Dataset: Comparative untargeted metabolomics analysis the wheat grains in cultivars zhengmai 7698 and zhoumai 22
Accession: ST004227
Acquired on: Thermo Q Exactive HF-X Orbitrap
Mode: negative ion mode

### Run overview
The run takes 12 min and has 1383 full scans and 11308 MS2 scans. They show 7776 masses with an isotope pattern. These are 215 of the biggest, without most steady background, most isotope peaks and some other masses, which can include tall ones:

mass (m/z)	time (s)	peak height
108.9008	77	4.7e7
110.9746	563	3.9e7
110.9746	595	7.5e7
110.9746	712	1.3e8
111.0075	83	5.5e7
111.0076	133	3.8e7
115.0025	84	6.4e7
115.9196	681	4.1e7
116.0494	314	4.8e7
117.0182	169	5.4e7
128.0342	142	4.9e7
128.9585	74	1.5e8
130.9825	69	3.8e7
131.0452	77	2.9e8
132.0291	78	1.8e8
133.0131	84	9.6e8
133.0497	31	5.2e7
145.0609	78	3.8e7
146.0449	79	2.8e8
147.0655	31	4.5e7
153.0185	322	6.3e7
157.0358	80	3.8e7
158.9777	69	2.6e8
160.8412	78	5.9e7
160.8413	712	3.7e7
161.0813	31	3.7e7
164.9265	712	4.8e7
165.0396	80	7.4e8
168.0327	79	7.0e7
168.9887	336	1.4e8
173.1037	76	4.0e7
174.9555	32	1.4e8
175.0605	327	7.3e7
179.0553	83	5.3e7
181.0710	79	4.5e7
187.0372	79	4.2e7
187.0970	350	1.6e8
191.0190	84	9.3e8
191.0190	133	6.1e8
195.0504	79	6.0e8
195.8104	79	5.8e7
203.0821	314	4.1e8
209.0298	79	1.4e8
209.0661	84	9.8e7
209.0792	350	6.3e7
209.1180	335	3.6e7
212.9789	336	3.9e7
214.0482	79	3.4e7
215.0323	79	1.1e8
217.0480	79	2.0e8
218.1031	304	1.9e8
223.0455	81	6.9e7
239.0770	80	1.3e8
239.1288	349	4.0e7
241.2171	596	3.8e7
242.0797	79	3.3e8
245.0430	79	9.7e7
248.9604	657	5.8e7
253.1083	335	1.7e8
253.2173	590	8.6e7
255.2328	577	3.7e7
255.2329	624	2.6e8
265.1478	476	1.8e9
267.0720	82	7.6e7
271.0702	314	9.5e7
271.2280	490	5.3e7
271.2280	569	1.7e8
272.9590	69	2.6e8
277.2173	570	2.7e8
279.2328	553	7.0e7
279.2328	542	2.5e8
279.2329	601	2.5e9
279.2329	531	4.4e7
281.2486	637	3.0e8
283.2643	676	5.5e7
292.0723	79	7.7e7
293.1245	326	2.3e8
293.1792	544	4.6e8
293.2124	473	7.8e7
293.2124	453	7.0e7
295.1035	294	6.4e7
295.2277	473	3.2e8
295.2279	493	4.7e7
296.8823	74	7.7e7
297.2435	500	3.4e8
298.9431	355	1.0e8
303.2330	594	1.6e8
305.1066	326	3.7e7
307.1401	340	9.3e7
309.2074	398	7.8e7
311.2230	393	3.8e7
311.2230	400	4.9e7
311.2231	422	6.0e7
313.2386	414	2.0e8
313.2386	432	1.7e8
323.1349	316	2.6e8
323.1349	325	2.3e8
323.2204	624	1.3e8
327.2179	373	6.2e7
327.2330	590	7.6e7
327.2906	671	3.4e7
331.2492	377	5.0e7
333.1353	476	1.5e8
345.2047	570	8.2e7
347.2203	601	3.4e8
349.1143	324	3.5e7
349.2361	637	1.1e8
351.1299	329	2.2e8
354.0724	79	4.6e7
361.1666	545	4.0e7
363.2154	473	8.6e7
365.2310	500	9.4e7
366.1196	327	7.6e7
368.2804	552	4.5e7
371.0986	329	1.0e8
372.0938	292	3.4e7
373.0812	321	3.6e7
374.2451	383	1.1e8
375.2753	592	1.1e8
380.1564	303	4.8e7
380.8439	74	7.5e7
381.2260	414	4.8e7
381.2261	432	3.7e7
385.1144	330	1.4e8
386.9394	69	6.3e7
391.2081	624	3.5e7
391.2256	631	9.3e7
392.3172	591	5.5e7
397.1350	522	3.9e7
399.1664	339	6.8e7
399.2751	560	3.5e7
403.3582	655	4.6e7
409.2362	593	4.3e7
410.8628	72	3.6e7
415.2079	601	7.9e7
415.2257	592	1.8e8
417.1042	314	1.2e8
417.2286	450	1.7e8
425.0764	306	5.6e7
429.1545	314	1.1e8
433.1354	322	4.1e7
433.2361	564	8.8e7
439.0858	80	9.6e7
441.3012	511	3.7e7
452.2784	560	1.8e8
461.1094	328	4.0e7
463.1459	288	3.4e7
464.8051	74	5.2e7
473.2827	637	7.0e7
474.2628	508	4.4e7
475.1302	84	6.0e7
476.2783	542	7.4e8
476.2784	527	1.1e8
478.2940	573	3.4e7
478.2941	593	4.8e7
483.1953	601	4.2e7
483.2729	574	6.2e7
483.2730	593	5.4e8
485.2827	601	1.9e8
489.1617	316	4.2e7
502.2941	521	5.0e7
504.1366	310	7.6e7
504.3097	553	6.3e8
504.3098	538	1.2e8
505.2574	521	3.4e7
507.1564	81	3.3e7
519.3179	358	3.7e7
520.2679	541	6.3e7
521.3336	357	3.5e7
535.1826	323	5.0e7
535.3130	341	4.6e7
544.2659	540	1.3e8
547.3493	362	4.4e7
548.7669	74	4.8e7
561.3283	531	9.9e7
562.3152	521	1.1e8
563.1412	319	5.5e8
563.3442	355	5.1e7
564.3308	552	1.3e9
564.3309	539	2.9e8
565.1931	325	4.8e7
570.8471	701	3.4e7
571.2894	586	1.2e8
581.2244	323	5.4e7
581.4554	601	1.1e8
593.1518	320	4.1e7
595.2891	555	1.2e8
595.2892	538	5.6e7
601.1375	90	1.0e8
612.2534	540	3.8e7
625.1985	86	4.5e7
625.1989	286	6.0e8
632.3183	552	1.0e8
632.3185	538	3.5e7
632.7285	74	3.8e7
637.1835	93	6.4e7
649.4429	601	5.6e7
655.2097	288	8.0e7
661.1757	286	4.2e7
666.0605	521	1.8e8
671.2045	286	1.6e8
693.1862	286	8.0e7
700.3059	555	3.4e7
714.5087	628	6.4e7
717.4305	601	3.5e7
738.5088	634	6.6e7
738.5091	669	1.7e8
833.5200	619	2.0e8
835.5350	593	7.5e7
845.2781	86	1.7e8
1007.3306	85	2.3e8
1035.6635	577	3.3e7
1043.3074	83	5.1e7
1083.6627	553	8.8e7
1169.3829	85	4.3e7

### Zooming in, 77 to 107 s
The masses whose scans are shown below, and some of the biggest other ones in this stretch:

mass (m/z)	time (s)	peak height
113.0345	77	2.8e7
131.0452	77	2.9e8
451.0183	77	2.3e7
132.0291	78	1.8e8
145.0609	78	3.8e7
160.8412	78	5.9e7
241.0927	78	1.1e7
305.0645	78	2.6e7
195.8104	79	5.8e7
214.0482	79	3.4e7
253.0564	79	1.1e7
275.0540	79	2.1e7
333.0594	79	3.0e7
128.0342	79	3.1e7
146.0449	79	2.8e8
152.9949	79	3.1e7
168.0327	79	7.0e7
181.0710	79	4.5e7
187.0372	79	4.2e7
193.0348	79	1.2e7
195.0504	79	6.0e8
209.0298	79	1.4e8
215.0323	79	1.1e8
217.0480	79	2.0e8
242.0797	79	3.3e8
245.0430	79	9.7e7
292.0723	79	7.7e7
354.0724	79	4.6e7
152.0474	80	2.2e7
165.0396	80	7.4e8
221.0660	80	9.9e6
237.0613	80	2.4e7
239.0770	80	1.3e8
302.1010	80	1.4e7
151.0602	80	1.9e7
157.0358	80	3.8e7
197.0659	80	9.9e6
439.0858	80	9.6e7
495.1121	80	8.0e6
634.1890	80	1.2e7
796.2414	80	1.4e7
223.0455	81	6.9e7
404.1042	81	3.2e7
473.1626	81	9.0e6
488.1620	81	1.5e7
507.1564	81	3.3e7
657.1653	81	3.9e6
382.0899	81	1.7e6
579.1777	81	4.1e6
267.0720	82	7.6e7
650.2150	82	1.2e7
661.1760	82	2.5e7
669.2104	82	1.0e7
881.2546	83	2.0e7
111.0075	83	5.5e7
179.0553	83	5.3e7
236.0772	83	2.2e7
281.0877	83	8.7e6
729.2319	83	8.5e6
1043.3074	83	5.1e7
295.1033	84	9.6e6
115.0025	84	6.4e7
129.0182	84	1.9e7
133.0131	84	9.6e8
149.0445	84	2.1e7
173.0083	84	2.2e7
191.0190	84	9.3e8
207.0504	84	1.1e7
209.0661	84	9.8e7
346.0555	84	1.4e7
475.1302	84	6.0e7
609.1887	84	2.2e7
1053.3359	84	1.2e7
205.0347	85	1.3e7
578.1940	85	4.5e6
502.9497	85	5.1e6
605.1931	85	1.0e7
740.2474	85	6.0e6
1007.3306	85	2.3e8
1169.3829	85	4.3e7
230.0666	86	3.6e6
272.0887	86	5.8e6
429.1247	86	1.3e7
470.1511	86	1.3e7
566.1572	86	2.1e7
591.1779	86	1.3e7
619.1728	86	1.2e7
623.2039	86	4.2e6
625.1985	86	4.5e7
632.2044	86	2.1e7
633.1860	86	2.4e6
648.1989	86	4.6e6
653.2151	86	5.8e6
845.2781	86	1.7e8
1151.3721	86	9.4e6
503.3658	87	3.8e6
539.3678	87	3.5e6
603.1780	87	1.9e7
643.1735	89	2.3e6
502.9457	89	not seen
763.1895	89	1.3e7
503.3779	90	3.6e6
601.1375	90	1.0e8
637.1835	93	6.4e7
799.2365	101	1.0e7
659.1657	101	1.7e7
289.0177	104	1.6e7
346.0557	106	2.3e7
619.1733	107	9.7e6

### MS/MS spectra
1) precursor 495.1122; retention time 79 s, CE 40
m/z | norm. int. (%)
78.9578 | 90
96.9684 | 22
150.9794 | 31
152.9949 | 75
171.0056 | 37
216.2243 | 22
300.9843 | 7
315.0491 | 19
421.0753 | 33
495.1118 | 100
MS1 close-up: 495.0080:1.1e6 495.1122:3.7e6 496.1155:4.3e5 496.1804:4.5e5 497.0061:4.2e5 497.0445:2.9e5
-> Composition C15H28O16P-; not identified further.
Peak assignments: 78.9578 O3P-; 96.9684 H2O4P-; 150.9794 C3H4O5P-; 152.9949 C3H6O5P-; 171.0056 C3H8O6P-; 495.1118 precursor

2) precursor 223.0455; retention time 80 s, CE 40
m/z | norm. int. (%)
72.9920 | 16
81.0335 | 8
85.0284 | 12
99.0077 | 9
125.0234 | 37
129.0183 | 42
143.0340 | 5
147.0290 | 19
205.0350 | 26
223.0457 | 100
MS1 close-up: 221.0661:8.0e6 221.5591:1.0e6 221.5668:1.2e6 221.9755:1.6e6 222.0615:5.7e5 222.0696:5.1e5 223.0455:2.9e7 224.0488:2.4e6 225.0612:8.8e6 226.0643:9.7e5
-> Composition C7H11O8-; not identified further.
Peak assignments: 72.9920 C2HO3- (C5H10O5 lost); 81.0335 C5H5O- (C2H6O7 lost); 85.0284 C4H5O2- (C3H6O6 lost); 99.0077 C4H3O3- (C3H8O5 lost); 125.0234 C6H5O3-; 129.0183 C5H5O4- (C2H6O4 lost); 143.0340 C6H7O4- (CH4O4 lost); 147.0290 C5H7O5- (C2H4O3 lost); 205.0350 C7H9O7- (H2O lost); 223.0457 precursor

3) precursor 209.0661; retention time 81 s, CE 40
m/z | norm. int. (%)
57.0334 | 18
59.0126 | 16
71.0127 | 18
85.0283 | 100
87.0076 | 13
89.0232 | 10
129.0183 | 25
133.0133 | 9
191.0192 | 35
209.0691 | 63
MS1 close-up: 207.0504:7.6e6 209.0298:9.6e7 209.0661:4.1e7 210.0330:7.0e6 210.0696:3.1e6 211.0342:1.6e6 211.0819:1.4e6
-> Unassigned. The spectrum may be mixed.

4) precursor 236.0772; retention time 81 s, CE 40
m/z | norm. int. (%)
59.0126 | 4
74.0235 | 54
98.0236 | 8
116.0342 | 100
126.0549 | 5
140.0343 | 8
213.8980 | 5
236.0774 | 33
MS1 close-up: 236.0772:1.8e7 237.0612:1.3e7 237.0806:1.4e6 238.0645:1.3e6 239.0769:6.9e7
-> C8H14NO7-; most likely C8H15NO7 as [M-H]-. No structure assigned. Likely class: Carboxylic acids and derivatives.
Structure candidates for C8H15NO7 [M-H]-, most likely first: N-acetyl-glucosaminic acid, CC(=O)NC(C(=O)O)C(O)C(O)C(O)CO, p=0.37; NC(C(=O)O)C1OC(CO)C(O)C(O)C1O, p=0.07; O=C(O)CNC1OC(CO)C(O)C(O)C1O, p=0.07; something else, p=0.49
Peak assignments: 59.0126 C2H3O2- (C6H11NO5 lost); 74.0235 C2H4NO2- (C6H10O5 lost); 98.0236 C4H4NO2- (C4H10O5 lost); 116.0342 C4H6NO3- (C4H8O4 lost); 126.0549 C6H8NO2- (C2H6O5 lost); 140.0343 C6H6NO3-; 236.0774 precursor

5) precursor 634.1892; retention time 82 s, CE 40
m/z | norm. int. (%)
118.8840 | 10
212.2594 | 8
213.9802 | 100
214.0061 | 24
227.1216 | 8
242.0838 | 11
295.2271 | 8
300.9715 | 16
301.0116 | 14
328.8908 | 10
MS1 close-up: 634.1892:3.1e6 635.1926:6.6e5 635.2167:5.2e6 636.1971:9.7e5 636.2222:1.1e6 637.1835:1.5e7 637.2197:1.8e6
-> Candidate ion formulas, none certain: C18H41N3O17PS- 0.32.

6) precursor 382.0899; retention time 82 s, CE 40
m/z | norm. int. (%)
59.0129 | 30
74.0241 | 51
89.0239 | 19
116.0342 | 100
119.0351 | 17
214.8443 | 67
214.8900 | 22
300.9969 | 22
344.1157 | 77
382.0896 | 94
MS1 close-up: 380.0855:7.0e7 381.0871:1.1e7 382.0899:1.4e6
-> Unassigned.

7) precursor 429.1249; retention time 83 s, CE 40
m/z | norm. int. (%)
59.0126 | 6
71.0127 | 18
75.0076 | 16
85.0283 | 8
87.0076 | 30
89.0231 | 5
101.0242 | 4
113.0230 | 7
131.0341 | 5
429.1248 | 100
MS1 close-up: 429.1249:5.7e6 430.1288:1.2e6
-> Composition C15H25O14-; not identified further.
Peak assignments: 59.0126 C2H3O2-; 71.0127 C3H3O2-; 75.0076 C2H3O3-; 85.0283 C4H5O2-; 87.0076 C3H3O3-; 89.0231 C3H5O3-; 101.0242 C4H5O3-; 113.0230 C5H5O3-; 131.0341 C5H7O4-; 429.1248 precursor

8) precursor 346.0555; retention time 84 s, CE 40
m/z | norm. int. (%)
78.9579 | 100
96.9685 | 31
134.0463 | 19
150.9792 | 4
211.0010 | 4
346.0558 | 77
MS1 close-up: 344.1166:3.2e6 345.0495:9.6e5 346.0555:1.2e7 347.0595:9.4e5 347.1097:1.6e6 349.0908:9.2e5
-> Putatively adenosine 5'-monophosphate (C10H14N5O7P, [M-H]-): Nc1ncnc2c1ncn2C1OC(COP(=O)(O)O)C(O)C1O Alternative with the same formula: 3'-AMP (Nc1ncnc2c1ncn2C1OC(CO)C(OP(=O)(O)O)C1O).
Peak assignments: 78.9579 O3P-; 96.9685 H2O4P-; 134.0463 C5H4N5-; 150.9792 C3H4O5P- (C7H9N5O2 lost); 211.0010 C6H4N4O3P- (C4H9NO4 lost); 346.0558 precursor

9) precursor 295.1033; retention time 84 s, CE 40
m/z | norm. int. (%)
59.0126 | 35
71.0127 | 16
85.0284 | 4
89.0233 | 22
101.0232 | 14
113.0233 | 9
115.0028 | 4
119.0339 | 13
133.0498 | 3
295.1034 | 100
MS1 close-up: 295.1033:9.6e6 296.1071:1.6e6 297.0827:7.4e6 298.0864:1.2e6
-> C11H19O9-; most likely C11H20O9 as [M-H]-. No structure assigned.
Peak assignments: 59.0126 C2H3O2-; 71.0127 C3H3O2-; 85.0284 C4H5O2-; 89.0233 C3H5O3-; 101.0232 C4H5O3- (C7H14O6 lost); 113.0233 C5H5O3- (C6H14O6 lost); 115.0028 C4H3O4- (C7H16O5 lost); 119.0339 C4H7O4- (C7H12O5 lost); 133.0498 C5H9O4- (C6H10O5 lost); 295.1034 precursor

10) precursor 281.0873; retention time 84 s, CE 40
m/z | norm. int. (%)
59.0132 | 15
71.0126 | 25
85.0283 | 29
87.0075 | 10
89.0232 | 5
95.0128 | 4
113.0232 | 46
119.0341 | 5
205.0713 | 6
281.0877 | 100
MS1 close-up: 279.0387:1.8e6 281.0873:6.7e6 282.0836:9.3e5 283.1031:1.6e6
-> C10H17O9-; most likely C10H18O9 as [M-H]-. No structure assigned.
Peak assignments: 59.0132 C2H3O2-; 71.0126 C3H3O2-; 85.0283 C4H5O2- (C6H12O7 lost); 87.0075 C3H3O3- (C7H14O6 lost); 89.0232 C3H5O3- (C7H12O6 lost); 95.0128 C5H3O2-; 113.0232 C5H5O3- (C5H12O6 lost); 119.0341 C4H7O4- (C6H10O5 lost); 205.0713 C8H13O6- (C2H4O3 lost); 281.0877 precursor

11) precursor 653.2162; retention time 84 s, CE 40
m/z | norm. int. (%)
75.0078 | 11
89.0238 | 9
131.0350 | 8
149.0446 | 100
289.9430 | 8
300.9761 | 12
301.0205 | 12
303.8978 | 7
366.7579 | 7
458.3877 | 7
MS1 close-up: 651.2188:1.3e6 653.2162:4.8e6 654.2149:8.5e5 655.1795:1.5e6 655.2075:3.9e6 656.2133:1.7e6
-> Not annotated.

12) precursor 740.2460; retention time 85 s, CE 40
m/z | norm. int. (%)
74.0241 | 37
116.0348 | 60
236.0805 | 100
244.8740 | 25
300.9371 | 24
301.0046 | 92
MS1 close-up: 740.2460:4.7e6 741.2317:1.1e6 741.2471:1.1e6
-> Unassigned.

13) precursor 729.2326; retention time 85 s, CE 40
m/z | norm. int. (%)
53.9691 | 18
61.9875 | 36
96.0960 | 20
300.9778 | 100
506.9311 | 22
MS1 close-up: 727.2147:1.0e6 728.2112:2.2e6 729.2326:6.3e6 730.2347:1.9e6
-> Candidate ion formulas, none certain: C26H41N4O20- 0.18.

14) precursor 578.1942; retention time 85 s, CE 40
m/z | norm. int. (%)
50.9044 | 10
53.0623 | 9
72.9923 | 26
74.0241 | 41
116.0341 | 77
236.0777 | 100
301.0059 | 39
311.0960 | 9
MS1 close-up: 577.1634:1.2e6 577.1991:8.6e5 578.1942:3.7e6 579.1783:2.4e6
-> No confident match or formula.

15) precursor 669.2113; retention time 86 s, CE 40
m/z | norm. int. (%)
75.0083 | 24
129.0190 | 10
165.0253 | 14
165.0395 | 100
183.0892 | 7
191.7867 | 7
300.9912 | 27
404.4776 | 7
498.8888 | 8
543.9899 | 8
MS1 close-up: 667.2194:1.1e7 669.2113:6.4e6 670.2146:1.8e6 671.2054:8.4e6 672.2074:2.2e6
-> No confident match or formula.

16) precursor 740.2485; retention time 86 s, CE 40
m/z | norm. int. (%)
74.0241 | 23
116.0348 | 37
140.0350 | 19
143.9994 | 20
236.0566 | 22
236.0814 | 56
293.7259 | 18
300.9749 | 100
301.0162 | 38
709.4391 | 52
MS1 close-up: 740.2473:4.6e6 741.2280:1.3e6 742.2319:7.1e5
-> No annotation.

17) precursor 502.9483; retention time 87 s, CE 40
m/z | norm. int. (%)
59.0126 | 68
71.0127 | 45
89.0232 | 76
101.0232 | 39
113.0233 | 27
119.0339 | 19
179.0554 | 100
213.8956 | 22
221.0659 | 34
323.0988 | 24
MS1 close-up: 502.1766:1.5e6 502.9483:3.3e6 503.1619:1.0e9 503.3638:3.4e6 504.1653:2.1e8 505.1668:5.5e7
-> Not annotated. The spectrum may be mixed.

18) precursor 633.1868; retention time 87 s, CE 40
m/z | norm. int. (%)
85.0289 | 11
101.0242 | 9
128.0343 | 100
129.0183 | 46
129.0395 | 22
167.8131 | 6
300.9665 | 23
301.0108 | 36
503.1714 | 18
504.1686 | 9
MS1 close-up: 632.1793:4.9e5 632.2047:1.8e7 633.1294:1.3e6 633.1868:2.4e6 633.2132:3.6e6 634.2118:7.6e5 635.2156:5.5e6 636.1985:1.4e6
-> Not annotated. The spectrum may be mixed.

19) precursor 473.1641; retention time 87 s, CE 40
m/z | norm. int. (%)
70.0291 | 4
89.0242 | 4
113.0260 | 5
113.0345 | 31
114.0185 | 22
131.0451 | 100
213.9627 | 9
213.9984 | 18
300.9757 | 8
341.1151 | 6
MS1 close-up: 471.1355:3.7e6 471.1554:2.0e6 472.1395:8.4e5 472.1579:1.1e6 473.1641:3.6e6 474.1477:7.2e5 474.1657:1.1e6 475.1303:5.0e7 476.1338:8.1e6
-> Unknown.

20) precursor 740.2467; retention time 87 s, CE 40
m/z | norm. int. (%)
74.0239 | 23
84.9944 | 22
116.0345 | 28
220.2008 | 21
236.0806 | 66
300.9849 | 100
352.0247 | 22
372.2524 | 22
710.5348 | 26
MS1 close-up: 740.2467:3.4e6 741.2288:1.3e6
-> No confident match or formula.

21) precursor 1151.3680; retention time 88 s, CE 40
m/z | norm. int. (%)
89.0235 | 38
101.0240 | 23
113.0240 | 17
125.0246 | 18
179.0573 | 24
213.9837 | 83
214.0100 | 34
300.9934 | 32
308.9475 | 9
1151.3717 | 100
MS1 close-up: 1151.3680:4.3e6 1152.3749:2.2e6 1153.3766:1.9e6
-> Unassigned.

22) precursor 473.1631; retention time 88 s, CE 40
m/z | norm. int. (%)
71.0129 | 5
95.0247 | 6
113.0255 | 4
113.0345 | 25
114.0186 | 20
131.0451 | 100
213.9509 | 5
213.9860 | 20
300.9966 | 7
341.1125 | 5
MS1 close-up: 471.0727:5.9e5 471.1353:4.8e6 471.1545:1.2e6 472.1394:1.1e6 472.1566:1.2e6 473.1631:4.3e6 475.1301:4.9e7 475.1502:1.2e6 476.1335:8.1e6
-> Unassigned.

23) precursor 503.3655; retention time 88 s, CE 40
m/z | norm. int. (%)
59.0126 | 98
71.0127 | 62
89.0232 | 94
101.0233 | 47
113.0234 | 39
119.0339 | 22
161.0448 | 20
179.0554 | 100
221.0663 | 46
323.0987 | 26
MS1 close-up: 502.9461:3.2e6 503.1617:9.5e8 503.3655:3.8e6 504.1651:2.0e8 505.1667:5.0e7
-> Unassigned. The spectrum may be mixed.

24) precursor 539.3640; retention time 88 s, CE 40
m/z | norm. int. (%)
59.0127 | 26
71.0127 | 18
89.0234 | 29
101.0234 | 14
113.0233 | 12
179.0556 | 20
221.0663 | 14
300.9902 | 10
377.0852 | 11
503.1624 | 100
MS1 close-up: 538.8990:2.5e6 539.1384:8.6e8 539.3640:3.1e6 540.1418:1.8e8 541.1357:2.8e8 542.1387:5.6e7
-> No confident match or formula. The spectrum may be mixed.

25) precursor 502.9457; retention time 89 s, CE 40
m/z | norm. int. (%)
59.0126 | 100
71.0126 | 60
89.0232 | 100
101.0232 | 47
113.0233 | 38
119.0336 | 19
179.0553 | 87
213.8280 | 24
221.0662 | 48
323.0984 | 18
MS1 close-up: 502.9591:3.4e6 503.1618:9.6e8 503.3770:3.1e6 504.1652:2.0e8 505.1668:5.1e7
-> Unassigned.

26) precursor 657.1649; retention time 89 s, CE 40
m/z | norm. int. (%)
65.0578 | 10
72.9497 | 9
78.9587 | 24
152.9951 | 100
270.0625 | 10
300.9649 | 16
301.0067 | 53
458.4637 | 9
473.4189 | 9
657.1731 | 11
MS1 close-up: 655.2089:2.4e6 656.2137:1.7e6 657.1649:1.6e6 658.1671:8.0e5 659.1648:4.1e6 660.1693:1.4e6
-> Candidate ion formulas, none certain: C35H30ClN2O9- 0.11.

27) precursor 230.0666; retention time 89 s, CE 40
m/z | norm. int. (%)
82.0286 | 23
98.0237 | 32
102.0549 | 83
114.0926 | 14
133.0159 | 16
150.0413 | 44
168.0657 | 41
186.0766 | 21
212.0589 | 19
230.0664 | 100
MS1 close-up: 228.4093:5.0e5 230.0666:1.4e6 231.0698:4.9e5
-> Neutral losses: CO2 to 186.0766, C5H8O4 to 98.0237.

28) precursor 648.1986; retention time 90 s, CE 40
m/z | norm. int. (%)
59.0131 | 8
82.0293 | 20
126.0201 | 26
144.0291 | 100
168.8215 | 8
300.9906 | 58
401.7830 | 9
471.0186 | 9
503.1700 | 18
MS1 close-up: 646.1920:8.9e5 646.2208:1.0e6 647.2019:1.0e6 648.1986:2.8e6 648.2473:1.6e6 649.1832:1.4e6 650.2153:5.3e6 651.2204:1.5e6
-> No confident match or formula.

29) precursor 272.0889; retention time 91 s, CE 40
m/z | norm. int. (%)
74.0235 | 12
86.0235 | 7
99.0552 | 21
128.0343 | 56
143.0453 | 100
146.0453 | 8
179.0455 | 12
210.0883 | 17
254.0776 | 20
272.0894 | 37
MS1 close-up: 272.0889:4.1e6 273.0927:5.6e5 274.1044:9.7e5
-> Composition C10H14N3O6-; not identified further. Likely class: Carboxylic acids and derivatives.
Peak assignments: 74.0235 C2H4NO2- (C8H10N2O4 lost); 86.0235 C3H4NO2- (C7H10N2O4 lost); 99.0552 C4H7N2O- (C6H7NO5 lost); 128.0343 C5H6NO3- (C5H8N2O3 lost); 143.0453 C5H7N2O3- (C5H7NO3 lost); 146.0453 C5H8NO4- (C5H6N2O2 lost); 179.0455 C8H7N2O3- (C2H7NO3 lost); 254.0776 C10H12N3O5- (H2O lost); 272.0894 precursor

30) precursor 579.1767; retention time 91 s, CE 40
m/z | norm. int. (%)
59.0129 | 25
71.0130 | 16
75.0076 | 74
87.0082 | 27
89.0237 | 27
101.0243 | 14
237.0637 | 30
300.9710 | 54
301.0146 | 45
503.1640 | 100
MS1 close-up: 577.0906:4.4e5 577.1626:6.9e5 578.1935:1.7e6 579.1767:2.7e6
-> Unassigned.

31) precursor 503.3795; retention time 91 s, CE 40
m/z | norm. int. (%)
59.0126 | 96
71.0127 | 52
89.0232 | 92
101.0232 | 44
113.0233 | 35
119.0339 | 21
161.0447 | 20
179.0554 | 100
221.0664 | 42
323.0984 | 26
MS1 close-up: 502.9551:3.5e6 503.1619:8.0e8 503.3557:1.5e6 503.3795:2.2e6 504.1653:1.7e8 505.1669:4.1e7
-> Unassigned. The spectrum may be mixed.

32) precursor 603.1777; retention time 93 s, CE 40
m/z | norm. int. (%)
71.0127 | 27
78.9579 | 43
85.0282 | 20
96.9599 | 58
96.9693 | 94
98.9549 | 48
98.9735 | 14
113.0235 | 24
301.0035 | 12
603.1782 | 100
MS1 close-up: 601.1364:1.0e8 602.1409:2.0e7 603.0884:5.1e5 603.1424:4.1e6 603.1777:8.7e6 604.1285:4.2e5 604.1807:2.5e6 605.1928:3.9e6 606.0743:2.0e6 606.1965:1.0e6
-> No annotation.

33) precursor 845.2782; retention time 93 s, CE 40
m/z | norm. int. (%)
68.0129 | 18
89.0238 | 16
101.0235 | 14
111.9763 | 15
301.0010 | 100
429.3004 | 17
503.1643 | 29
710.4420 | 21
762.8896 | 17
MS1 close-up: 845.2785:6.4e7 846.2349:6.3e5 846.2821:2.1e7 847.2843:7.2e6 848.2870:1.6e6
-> No confident match or formula.

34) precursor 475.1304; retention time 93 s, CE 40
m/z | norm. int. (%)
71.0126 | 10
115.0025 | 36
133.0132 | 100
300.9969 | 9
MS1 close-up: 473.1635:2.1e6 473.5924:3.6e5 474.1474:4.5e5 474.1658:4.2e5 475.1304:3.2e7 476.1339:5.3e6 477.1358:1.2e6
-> Ion formula probably C16H27O16-.
Peak assignments: 71.0126 C3H3O2-; 115.0025 C4H3O4-; 133.0132 C4H5O5-

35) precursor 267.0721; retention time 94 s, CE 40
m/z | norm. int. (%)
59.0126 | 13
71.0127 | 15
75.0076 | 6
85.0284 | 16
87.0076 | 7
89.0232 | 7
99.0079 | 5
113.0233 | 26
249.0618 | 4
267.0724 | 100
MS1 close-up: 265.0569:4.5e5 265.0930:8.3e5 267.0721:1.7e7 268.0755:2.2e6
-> Neutral losses: C6H12O6 to 87.0076.

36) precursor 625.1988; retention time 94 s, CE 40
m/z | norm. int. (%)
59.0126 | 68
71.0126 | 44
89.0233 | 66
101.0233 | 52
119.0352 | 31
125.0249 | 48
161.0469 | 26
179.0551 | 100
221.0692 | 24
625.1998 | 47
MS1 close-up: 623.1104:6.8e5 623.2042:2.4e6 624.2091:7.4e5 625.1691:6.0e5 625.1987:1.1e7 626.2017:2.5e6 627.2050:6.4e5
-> Ion formula probably C25H37O18-. This scan alone may not settle the call.
Structure candidates for C25H38O18 [M-H]-, most likely first: COc1cc(O)ccc1OC1OC(COC2OC(COC3OC(CO)C(O)C(O)C3O)C(O)C(O)C2O)C(O)C(O)C1O, p=0.09; COc1cc(OC2OC(COC3OC(COC4OC(CO)C(O)C(O)C4O)C(O)C(O)C3O)C(O)C(O)C2O)ccc1O, p=0.06; something else, p=0.85
Peak assignments: 59.0126 C2H3O2-; 71.0126 C3H3O2-; 89.0233 C3H5O3-; 101.0233 C4H5O3-; 119.0352 C4H7O4-; 179.0551 C6H11O6-; 625.1998 precursor

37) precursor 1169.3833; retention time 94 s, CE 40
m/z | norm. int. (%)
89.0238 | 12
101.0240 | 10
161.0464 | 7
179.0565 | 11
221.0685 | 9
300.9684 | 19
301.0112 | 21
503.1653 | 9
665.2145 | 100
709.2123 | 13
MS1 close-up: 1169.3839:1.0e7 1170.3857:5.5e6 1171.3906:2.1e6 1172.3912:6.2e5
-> No confident match or formula.

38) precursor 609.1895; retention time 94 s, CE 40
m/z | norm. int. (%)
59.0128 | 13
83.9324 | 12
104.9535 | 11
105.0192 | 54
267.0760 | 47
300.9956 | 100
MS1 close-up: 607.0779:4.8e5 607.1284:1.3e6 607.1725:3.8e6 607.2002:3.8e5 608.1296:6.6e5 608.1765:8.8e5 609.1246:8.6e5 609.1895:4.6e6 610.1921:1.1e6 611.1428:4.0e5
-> Candidate ion formulas, none certain: C22H33N4O16- 0.35.

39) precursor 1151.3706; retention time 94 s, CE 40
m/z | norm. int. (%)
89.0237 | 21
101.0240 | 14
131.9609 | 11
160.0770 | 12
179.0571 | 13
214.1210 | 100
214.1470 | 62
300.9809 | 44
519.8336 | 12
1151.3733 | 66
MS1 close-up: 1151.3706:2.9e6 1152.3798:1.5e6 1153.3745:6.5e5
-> Not annotated.

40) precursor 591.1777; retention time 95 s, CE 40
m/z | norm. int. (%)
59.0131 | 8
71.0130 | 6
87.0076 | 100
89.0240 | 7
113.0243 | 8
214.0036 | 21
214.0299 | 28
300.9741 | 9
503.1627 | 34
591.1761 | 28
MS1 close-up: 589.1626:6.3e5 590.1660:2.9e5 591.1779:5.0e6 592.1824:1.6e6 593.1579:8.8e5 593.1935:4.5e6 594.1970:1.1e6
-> Unassigned.

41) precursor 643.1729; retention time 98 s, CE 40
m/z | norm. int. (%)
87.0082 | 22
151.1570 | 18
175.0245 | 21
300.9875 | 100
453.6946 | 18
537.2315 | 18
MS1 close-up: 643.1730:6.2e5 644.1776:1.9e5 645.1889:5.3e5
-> Ion formula probably C24H35O20-.
Peak assignments: 87.0082 C3H3O3-; 175.0245 C6H7O6-

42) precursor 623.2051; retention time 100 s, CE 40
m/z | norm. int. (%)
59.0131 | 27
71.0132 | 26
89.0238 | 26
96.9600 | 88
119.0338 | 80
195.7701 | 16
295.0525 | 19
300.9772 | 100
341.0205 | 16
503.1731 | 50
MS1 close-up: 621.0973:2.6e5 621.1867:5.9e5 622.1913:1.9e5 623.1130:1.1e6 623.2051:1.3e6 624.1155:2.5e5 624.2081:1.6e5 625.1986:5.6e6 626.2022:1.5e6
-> No confident match or formula.

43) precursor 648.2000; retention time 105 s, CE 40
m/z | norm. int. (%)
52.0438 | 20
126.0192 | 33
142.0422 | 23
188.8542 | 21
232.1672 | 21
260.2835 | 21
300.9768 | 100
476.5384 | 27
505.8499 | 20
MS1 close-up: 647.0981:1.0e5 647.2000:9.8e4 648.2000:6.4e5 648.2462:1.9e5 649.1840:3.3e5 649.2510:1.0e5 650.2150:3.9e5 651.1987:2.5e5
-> Candidate ion formulas, none certain: C34H35NO10P- 0.13.

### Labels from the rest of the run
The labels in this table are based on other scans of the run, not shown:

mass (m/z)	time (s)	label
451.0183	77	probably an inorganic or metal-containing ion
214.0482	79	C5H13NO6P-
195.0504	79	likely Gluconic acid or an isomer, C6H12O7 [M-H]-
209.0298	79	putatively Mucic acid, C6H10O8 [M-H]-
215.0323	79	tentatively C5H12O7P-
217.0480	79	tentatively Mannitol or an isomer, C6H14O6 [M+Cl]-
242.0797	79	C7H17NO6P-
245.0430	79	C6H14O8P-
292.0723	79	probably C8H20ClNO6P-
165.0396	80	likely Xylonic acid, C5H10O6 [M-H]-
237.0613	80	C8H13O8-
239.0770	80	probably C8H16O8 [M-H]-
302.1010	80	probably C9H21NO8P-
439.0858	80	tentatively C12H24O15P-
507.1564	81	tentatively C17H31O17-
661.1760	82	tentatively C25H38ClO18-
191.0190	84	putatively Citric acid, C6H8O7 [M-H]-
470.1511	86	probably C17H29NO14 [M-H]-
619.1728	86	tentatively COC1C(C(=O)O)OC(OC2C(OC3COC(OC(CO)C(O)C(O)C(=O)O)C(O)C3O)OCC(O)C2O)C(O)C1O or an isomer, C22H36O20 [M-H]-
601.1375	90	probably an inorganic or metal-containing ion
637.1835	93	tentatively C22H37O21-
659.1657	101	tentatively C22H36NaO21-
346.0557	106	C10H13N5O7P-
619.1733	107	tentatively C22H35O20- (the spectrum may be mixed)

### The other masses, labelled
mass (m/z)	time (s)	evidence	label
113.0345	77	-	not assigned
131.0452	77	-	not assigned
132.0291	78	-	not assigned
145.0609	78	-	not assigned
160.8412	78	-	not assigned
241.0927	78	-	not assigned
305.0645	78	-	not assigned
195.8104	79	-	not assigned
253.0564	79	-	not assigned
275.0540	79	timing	probably [M+Cl]- of the molecule that gives 239.0770 (C8H16O8)
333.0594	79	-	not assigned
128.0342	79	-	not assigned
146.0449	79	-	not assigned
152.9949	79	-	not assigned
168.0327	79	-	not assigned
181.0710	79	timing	probably [M-H]- of the molecule that gives 217.0480 (tentatively Mannitol or an isomer)
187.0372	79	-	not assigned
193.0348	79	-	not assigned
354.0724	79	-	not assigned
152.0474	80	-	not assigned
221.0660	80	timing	probably [M-H-H2O]- of the molecule that gives 239.0770 (C8H16O8)
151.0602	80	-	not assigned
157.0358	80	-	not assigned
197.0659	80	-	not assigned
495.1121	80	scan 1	C15H28O16P-
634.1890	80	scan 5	not assigned
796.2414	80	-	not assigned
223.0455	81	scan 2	C7H11O8-
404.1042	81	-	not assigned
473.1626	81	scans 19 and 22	not assigned
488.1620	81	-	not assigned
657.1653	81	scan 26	not assigned
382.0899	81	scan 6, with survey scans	probably an isotope peak of 381.0869
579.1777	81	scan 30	not assigned
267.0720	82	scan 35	not assigned
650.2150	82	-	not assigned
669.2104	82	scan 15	not assigned
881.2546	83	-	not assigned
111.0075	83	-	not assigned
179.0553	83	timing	probably an in-source fragment of the molecule that gives 625.1985 (tentatively C25H37O18-)
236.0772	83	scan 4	probably C8H15NO7 [M-H]-
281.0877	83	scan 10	probably C10H18O9 [M-H]-
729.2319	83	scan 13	not assigned
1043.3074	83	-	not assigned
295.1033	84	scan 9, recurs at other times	probably C11H20O9 [M-H]- (perhaps background, or a peak's tail)
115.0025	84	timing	probably an in-source fragment of the molecule that gives 475.1302 (tentatively C16H27O16-)
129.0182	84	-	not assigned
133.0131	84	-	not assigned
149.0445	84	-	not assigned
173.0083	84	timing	probably [M-H-H2O]- of the molecule that gives 191.0190 (putatively Citric acid)
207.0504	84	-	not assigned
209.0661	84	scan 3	not assigned
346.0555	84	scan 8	putatively adenosine 5'-monophosphate or an isomer, C10H14N5O7P [M-H]-
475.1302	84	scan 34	tentatively C16H27O16-
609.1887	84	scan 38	not assigned
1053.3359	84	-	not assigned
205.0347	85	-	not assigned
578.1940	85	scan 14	not assigned
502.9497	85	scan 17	not assigned
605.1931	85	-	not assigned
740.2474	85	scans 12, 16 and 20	not assigned
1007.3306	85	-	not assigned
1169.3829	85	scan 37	not assigned
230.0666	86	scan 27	not assigned
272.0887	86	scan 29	C10H14N3O6-
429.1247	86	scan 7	C15H25O14-
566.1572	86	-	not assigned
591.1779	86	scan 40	not assigned
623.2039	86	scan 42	not assigned
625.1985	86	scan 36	tentatively C25H37O18-
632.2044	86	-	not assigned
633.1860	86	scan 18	not assigned
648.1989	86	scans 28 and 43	not assigned
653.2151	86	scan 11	not assigned
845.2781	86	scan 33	not assigned
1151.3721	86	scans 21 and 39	not assigned
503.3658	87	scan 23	not assigned
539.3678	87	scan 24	not assigned
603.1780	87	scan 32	not assigned
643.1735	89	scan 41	tentatively C24H35O20-
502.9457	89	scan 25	not assigned
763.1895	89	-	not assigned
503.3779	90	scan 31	not assigned
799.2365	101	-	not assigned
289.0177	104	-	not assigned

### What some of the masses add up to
- At 79 s, 2 masses probably come from one molecule, tentatively Mannitol or an isomer (C6H14O6): 217.0480 [M+Cl]- and 181.0710 [M-H]-.
- At 80 s, 3 masses probably come from one molecule, C8H16O8: 239.0770 [M-H]-, 275.0540 [M+Cl]- and 221.0660 [M-H-H2O]-.
- At 84 s, 2 masses probably come from one molecule, putatively Citric acid (C6H8O7): 191.0190 [M-H]- and 173.0083 [M-H-H2O]-.